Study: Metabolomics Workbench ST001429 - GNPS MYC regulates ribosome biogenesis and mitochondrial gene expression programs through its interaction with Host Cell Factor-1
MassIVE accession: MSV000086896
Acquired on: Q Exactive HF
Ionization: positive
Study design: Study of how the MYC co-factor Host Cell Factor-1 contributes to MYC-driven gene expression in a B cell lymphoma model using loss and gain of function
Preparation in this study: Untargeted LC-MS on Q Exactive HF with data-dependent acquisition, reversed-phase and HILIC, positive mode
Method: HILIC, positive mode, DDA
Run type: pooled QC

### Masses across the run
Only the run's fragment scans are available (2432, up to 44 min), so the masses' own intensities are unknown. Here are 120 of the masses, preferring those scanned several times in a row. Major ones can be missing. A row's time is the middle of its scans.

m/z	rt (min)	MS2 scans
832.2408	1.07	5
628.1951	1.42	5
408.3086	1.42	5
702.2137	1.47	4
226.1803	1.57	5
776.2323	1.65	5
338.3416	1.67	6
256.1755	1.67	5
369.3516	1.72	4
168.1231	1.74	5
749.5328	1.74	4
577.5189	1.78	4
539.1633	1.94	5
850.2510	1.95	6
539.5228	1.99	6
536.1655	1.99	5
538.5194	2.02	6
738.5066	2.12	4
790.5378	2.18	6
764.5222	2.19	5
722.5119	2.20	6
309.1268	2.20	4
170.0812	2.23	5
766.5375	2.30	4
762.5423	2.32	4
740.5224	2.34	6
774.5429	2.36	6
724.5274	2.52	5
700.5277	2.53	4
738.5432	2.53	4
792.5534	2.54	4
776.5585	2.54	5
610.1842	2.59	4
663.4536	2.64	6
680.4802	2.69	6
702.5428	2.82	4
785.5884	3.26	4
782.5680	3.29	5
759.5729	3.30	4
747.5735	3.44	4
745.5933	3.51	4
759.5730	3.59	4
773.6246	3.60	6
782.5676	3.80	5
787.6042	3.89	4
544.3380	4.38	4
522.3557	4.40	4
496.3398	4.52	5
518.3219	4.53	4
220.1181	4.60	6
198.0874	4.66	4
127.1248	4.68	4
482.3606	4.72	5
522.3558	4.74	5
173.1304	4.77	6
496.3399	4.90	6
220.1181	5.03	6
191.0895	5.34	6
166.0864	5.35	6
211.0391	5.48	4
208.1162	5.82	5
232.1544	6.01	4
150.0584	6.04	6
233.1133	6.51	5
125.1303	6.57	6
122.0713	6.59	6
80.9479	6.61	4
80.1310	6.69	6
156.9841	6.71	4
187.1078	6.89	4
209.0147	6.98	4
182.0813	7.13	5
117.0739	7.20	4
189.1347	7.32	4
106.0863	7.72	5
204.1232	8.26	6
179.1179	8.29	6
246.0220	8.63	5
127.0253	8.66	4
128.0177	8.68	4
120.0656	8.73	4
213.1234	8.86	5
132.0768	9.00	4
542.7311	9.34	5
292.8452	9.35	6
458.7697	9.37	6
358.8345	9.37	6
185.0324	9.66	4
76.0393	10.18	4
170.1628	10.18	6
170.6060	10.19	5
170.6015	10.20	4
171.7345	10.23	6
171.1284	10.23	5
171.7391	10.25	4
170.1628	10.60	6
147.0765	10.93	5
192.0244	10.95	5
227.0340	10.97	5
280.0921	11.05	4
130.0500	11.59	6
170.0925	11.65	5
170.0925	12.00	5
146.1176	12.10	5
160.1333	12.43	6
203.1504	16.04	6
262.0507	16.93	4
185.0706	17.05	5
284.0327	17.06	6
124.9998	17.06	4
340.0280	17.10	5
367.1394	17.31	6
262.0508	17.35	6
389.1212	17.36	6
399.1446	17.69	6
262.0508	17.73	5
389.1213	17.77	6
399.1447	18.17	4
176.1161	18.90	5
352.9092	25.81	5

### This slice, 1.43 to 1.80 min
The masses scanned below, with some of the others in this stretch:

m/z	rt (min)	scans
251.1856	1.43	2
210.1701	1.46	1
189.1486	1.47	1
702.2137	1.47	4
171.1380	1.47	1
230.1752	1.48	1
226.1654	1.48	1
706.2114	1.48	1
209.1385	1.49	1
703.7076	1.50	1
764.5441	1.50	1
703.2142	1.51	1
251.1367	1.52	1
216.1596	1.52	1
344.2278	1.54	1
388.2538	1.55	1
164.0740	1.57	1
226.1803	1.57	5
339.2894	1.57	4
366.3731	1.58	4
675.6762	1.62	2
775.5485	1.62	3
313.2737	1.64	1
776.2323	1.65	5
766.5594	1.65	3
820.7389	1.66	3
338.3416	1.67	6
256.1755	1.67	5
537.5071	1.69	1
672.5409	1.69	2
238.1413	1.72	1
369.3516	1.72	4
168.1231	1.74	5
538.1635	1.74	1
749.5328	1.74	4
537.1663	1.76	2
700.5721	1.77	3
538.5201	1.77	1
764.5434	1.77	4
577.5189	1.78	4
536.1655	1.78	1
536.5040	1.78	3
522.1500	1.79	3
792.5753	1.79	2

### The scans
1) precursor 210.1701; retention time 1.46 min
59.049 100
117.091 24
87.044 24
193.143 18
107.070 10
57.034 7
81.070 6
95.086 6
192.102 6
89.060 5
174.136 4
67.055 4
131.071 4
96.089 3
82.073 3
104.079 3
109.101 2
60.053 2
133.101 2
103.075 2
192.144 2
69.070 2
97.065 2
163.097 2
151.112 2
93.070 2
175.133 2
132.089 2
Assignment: Ion C9H24NO4+, likely [M+NH4]+ of C9H20O4; structure open. Confidence 0.91. Likely class: Organooxygen compounds.
Peaks:
  57.034 C3H5O+
  59.049 C3H7O+
  67.055 C5H7+
  81.070 C6H9+
  87.044 C4H7O2+
  89.060 C4H9O2+
  95.086 C7H11+
  107.070 C4H11O3+
  117.091 C6H13O2+
  193.143 C9H21O4+ (loss of NH3)
Ranked candidates for C9H20O4 [M+NH4]+:
  1-[2-(2-hydroxypropoxy)propoxy]propan-2-ol, CC(O)COCC(C)OCC(C)O 14%
  3-[3-(3-hydroxypropoxy)propoxy]propan-1-ol, OCCCOCCCOCCCO 12%
  2-[2-(2-hydroxypropoxy)propoxy]propan-1-ol, CC(O)COC(C)COC(C)CO 7%
  not listed 67%

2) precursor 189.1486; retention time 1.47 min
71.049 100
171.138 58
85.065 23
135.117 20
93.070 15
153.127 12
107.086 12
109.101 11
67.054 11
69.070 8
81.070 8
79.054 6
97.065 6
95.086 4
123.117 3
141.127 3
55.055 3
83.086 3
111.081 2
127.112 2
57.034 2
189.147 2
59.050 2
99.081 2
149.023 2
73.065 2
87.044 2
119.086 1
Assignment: Ion C10H21O3+, likely [M+H]+ of C10H20O3; structure open. Confidence 0.96.
Peaks:
  67.054 C5H7+
  69.070 C5H9+
  71.049 C4H7O+
  79.054 C6H7+
  81.070 C6H9+
  85.065 C5H9O+
  93.070 C7H9+
  97.065 C6H9O+
  107.086 C8H11+
  109.101 C8H13+
  135.117 C10H15+ (loss of 3 H2O)
  153.127 C10H17O+ (loss of 2 H2O)
  171.138 C10H19O2+ (loss of H2O)
  189.147 precursor
Ranked candidates for C10H20O3 [M+H]+:
  10-Hydroxydecanoic acid, O=C(O)CCCCCCCCCO 6%
  2,6-Dimethyl-7-octene-2,3,6-triol, C=CC(C)(O)CCC(O)C(C)(C)O 4%
  not listed 90%

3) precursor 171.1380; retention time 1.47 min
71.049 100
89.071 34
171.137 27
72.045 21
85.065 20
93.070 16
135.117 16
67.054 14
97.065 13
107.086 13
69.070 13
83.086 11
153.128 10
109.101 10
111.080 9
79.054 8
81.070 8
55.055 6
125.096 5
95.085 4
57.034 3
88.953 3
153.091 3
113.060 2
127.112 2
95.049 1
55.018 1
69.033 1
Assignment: Appears at about the same time as scan 2, and together they fit one molecule, C10H20O3, as [M+H]+ there and [M+H-H2O]+ here. From this scan alone: Likely the lipid FA 10:1 (C10H18O2, [M+H]+). Confidence 0.80.
Peaks:
  55.055 C4H7+
  67.054 C5H7+
  69.070 C5H9+
  71.049 C4H7O+
  79.054 C6H7+
  81.070 C6H9+ (loss of C4H10O2)
  83.086 C6H11+ (loss of C4H8O2)
  85.065 C5H9O+ (loss of C5H10O)
  93.070 C7H9+
  97.065 C6H9O+ (loss of C4H10O)
  107.086 C8H11+
  109.101 C8H13+ (loss of C2H6O2)
  111.080 C7H11O+ (loss of C3H8O)
  125.096 C8H13O+ (loss of C2H6O)
  135.117 C10H15+ (loss of 2 H2O)
  153.128 C10H17O+ (loss of H2O)
  171.137 precursor

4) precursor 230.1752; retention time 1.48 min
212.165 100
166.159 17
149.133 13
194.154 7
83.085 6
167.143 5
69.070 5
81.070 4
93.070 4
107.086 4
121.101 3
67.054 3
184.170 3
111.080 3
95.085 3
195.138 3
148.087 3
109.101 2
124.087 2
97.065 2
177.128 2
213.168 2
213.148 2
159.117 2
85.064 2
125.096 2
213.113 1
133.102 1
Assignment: Ion C12H24NO3+, likely [M+H]+ of C12H23NO3; structure open. Confidence 0.98. Likely class: Fatty Acyls.
Peaks:
  69.070 C5H9+
  81.070 C6H9+
  83.085 C6H11+
  149.133 C11H17+
  166.159 C11H20N+ (loss of CH2O2 + H2O)
  167.143 C11H19O+ (loss of CH5NO2)
  194.154 C12H20NO+ (loss of 2 H2O)
  212.165 C12H22NO2+ (loss of H2O)
Ranked candidates for C12H23NO3 [M+H]+:
  12-amino-12-oxododecanoic acid, NC(=O)CCCCCCCCCCC(=O)O (in silico) 21%
  not listed 79%

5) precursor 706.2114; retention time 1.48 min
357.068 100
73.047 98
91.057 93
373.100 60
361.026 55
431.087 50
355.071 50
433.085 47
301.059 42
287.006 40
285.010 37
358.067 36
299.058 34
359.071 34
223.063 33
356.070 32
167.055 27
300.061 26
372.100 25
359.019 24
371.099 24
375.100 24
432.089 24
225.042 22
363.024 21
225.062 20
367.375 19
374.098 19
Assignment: Formula: undetermined. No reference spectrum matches.

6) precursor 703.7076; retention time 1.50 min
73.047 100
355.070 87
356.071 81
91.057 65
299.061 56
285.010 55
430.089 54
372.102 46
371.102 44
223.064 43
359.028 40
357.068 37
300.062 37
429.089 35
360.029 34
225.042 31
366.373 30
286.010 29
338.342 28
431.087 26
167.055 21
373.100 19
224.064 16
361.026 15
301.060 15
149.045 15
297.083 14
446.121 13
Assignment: Formula: undetermined. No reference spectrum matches.

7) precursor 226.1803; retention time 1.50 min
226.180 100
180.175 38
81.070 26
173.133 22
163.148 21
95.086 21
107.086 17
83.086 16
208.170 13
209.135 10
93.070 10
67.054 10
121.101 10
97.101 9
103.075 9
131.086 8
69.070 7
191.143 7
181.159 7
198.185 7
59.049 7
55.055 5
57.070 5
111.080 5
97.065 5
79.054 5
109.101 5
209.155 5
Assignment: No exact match. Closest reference: Brassylic acid, O=C(O)CCCCCCCCCCCC(=O)O ([M+H-H2O]+ 227.1642), shifted by -0.9840 (+HN -O). That gives C13H24NO2+. The link is tentative.
Peaks:
  79.054 C6H7+
  81.070 C6H9+
  83.086 C6H11+
  93.070 C7H9+
  95.086 C7H11+
  97.065 C6H9O+
  97.101 C7H13+
  107.086 C8H11+
  109.101 C8H13+
  111.080 C7H11O+
  121.101 C9H13+
  131.086 C10H11+
  163.148 C12H19+ (loss of CH5NO2)
  173.133 C13H17+ (loss of 2 H2O + NH3)
  180.175 C12H22N+ (loss of CH2O2)
  181.159 C12H21O+ (loss of CH3NO)
  191.143 C13H19O+ (loss of H2O + NH3)
  208.170 C13H22NO+ (loss of H2O)
  209.155 C13H21O2+ (loss of NH3)
  226.180 precursor

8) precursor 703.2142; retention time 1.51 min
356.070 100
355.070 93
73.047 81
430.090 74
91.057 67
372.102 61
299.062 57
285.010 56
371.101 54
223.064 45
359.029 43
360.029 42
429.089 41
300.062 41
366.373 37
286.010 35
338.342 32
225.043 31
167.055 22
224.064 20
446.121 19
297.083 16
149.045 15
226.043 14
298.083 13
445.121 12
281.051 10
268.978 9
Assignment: Low-mass fragments fit 149.045 C5H9O5+. Formula: undetermined. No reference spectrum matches.

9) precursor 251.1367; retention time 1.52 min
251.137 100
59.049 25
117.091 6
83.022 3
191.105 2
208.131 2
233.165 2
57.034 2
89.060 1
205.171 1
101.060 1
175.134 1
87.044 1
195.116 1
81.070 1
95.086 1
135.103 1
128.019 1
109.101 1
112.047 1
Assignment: Low-mass fragments fit 117.091 C6H13O2+, 89.060 C4H9O2+, 59.049 C3H7O+, 57.034 C3H5O+. Tentative formulas, best first: C11H20N2NaO3+ 0.09. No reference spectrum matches.

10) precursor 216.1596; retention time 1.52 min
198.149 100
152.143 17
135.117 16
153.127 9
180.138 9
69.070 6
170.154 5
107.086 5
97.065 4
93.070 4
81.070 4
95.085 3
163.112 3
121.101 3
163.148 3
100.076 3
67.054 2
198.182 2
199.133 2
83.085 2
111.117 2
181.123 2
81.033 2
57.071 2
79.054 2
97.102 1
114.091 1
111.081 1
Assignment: Ion C11H22NO3+, likely [M+H]+ of C11H21NO3; structure open. Confidence 0.99.
Peaks:
  69.070 C5H9+
  97.065 C6H9O+
  107.086 C8H11+
  135.117 C10H15+
  152.143 C10H18N+ (loss of CH2O2 + H2O)
  153.127 C10H17O+ (loss of CH5NO2)
  170.154 C10H20NO+ (loss of CH2O2)
  180.138 C11H18NO+ (loss of 2 H2O)
  198.149 C11H20NO2+ (loss of H2O)
Ranked candidates for C11H21NO3 [M+H]+:
  11-amino-11-oxoundecanoic acid, NC(=O)CCCCCCCCCC(=O)O (in silico) 19%
  11-amino-2-oxoundecanoic acid, NCCCCCCCCCC(=O)C(=O)O 3%
  not listed 78%

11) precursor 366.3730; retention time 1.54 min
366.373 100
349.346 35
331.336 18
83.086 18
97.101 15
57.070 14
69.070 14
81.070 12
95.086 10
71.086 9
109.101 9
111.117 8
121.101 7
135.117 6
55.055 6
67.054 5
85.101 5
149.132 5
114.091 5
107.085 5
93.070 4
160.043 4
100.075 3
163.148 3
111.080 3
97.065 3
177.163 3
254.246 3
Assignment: The ion is C24H48NO+. Confidence 0.94. Likely class: Fatty Acyls. This scan alone may not settle the call.
Peaks:
  55.055 C4H7+
  57.070 C4H9+
  67.054 C5H7+
  69.070 C5H9+
  71.086 C5H11+
  81.070 C6H9+
  83.086 C6H11+
  85.101 C6H13+
  93.070 C7H9+
  95.086 C7H11+
  97.065 C6H9O+
  97.101 C7H13+
  100.075 C5H10NO+
  107.085 C8H11+
  109.101 C8H13+
  111.080 C7H11O+
  111.117 C8H15+
  114.091 C6H12NO+
  121.101 C9H13+
  135.117 C10H15+
  149.132 C11H17+
  163.148 C12H19+
  177.163 C13H21+
  331.336 C24H43+ (loss of H2O + NH3)
  349.346 C24H45O+ (loss of NH3)
  366.373 precursor

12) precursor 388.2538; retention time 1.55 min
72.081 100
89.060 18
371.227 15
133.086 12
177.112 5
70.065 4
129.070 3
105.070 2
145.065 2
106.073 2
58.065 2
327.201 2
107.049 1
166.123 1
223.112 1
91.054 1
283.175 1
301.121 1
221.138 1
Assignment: Mass differences fit NH3 to 371.227. Low-mass fragments fit 133.086 C6H13O3+, 89.060 C4H9O2+, 72.081 C4H10N+. Formula: undetermined. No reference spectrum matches.

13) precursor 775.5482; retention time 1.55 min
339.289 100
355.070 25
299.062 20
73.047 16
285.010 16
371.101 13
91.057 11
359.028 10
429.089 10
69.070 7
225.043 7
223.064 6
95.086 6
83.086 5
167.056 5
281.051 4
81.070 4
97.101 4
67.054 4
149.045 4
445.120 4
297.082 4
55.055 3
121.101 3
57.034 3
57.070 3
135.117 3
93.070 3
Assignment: Ion C42H80O10P+, likely [M+H]+ of C42H79O10P; structure open.

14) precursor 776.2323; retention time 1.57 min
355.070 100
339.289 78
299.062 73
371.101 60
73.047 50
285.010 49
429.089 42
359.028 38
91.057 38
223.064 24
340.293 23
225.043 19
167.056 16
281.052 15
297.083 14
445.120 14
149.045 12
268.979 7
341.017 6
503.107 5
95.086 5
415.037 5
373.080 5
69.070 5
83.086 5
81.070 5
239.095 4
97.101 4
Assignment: Low-mass fragments fit 95.086 C7H11+, 69.070 C5H9+. Formula: undetermined. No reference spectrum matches.

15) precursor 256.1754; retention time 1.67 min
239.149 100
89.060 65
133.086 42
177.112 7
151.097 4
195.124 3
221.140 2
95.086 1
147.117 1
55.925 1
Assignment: [M+NH4]+ of C10H22O6: pentaethylene glycol, OCCOCCOCCOCCOCCO. Confidence 0.91. Likely class: Organooxygen compounds.
Peaks:
  89.060 C4H9O2+ (*CCOCCO)
  133.086 C6H13O3+ (*CCOCCOCCO)
  177.112 C8H17O4+ (*CCOCCOCCOCCO)
  239.149 C10H23O6+ (loss of NH3)
Ranked candidates for C10H22O6 [M+NH4]+:
  pentaethylene glycol, OCCOCCOCCOCCOCCO 91%
  not listed 9%

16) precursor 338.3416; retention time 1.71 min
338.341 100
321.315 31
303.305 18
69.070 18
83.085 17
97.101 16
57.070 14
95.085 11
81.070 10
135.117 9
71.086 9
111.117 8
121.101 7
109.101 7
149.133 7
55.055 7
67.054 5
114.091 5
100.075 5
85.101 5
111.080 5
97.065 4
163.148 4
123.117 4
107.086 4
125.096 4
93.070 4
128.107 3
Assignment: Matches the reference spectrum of FA 22:1 amide: C22H43NO, ion [M+H]+. (fatty acid amide).
Peaks:
  55.055 C4H7+
  57.070 C4H9+
  67.054 C5H7+
  69.070 C5H9+
  71.086 C5H11+
  81.070 C6H9+
  83.085 C6H11+
  85.101 C6H13+
  93.070 C7H9+
  95.085 C7H11+
  97.065 C6H9O+
  97.101 C7H13+
  100.075 C5H10NO+
  107.086 C8H11+
  109.101 C8H13+
  111.080 C7H11O+
  111.117 C8H15+
  114.091 C6H12NO+
  121.101 C9H13+
  123.117 C9H15+
  125.096 C8H13O+
  128.107 C7H14NO+
  135.117 C10H15+
  149.133 C11H17+
  163.148 C12H19+
  303.305 C22H39+ (loss of H2O + NH3)
  321.315 C22H41O+ (loss of NH3)
  338.341 precursor

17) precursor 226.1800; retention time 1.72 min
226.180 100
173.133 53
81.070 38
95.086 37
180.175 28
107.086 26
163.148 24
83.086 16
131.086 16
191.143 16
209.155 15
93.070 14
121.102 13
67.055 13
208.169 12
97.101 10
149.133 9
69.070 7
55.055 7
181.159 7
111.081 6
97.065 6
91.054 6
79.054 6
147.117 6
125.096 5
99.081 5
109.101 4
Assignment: The ion is C13H24NO2+. Confidence 1.00.
Peaks:
  55.055 C4H7+
  67.055 C5H7+
  69.070 C5H9+
  79.054 C6H7+
  81.070 C6H9+
  83.086 C6H11+
  91.054 C7H7+
  93.070 C7H9+
  95.086 C7H11+
  97.065 C6H9O+
  97.101 C7H13+
  99.081 C6H11O+
  107.086 C8H11+
  109.101 C8H13+
  111.081 C7H11O+
  121.102 C9H13+
  125.096 C8H13O+
  131.086 C10H11+
  147.117 C11H15+
  149.133 C11H17+ (loss of C2H7NO2)
  163.148 C12H19+ (loss of CH5NO2)
  173.133 C13H17+ (loss of 2 H2O + NH3)
  180.175 C12H22N+ (loss of CH2O2)
  181.159 C12H21O+ (loss of CH3NO)
  191.143 C13H19O+ (loss of H2O + NH3)
  208.169 C13H22NO+ (loss of H2O)
  226.180 precursor

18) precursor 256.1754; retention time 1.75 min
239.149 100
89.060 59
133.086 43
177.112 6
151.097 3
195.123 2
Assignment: [M+NH4]+ of C10H22O6: pentaethylene glycol, OCCOCCOCCOCCOCCO. Confidence 0.91. Likely class: Organooxygen compounds.
Peaks:
  89.060 C4H9O2+ (*CCOCCO)
  133.086 C6H13O3+ (*CCOCCOCCO)
  177.112 C8H17O4+ (*CCOCCOCCOCCO)
  239.149 C10H23O6+ (loss of NH3)
Ranked candidates for C10H22O6 [M+NH4]+:
  pentaethylene glycol, OCCOCCOCCOCCOCCO 91%
  not listed 9%

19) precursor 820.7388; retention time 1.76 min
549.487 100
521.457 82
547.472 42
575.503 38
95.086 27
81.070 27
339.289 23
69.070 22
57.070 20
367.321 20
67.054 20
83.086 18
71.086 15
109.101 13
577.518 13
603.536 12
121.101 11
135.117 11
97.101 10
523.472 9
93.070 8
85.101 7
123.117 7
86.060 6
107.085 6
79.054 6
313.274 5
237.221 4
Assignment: triacylglycerol; TG 48:2; C51H94O6; [M+NH4]+. Sum composition; the individual chains are not resolved.
Peaks:
  57.070 C4H9+
  67.054 C5H7+
  69.070 C5H9+
  71.086 C5H11+
  79.054 C6H7+
  81.070 C6H9+
  83.086 C6H11+
  85.101 C6H13+
  86.060 C4H8NO+
  93.070 C7H9+
  95.086 C7H11+
  97.101 C7H13+
  107.085 C8H11+
  109.101 C8H13+
  121.101 C9H13+
  123.117 C9H15+
  135.117 C10H15+
  237.221 C16H29O+
  313.274 C19H37O3+
  339.289 C21H39O3+
  367.321 C23H43O3+
  521.457 C33H61O4+
  523.472 C33H63O4+
  547.472 C35H63O4+
  549.487 C35H65O4+
  575.503 C37H67O4+
  577.518 C37H69O4+
  603.536 C39H71O4+

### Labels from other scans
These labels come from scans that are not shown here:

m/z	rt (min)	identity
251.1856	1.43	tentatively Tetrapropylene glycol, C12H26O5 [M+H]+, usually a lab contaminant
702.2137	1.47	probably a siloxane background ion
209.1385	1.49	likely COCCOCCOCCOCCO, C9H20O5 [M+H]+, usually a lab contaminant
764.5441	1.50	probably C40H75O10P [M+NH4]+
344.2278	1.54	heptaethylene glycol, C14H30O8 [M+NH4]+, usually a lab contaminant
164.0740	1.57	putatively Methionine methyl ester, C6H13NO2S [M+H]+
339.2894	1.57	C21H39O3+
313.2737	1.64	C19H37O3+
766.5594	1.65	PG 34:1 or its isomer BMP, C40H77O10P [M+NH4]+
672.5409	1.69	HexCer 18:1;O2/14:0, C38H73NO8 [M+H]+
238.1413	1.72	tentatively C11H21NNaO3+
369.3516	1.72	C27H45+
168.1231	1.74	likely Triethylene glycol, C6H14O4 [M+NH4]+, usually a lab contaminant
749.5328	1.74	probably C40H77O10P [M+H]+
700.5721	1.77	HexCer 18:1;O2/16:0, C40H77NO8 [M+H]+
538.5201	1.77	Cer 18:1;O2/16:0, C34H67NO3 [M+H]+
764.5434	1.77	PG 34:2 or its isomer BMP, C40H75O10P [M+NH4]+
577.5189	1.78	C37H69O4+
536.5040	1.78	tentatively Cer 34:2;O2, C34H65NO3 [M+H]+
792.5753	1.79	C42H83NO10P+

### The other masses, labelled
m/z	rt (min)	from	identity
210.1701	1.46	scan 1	probably C9H20O4 [M+NH4]+
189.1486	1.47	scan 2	probably C10H20O3 [M+H]+
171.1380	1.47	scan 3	likely FA 10:1, C10H18O2 [M+H]+
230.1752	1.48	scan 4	probably C12H23NO3 [M+H]+
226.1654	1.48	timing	probably [M+NH4]+ of the molecule that gives 209.1385 (likely COCCOCCOCCOCCO), usually a lab contaminant
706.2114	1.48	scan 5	unlabelled
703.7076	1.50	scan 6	unlabelled
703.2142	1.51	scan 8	unlabelled
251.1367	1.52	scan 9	unlabelled
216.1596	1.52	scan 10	probably C11H21NO3 [M+H]+
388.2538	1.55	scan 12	unlabelled
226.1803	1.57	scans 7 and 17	C13H24NO2+
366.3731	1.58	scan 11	probably C24H48NO+
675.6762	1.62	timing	probably [2M+H]+ of the molecule that gives 338.3416 (putatively FA 22:1 amide), usually a lab contaminant
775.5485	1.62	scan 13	probably C42H79O10P [M+H]+
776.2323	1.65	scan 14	unlabelled
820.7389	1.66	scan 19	TG 48:2, C51H94O6 [M+NH4]+
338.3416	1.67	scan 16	putatively FA 22:1 amide, C22H43NO [M+H]+, usually a lab contaminant
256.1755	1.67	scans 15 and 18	pentaethylene glycol, C10H22O6 [M+NH4]+, usually a lab contaminant
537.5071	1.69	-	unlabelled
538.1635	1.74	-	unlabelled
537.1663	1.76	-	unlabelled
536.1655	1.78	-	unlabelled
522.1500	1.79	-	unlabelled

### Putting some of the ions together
- At 1.49 min, 2 masses probably come from one molecule, likely COCCOCCOCCOCCO (C9H20O5), usually a lab contaminant: 209.1385 [M+H]+ and 226.1654 [M+NH4]+.
- At 1.67 min, 2 masses probably come from one molecule, putatively FA 22:1 amide (C22H43NO), usually a lab contaminant: 338.3416 [M+H]+ and 675.6762 [2M+H]+.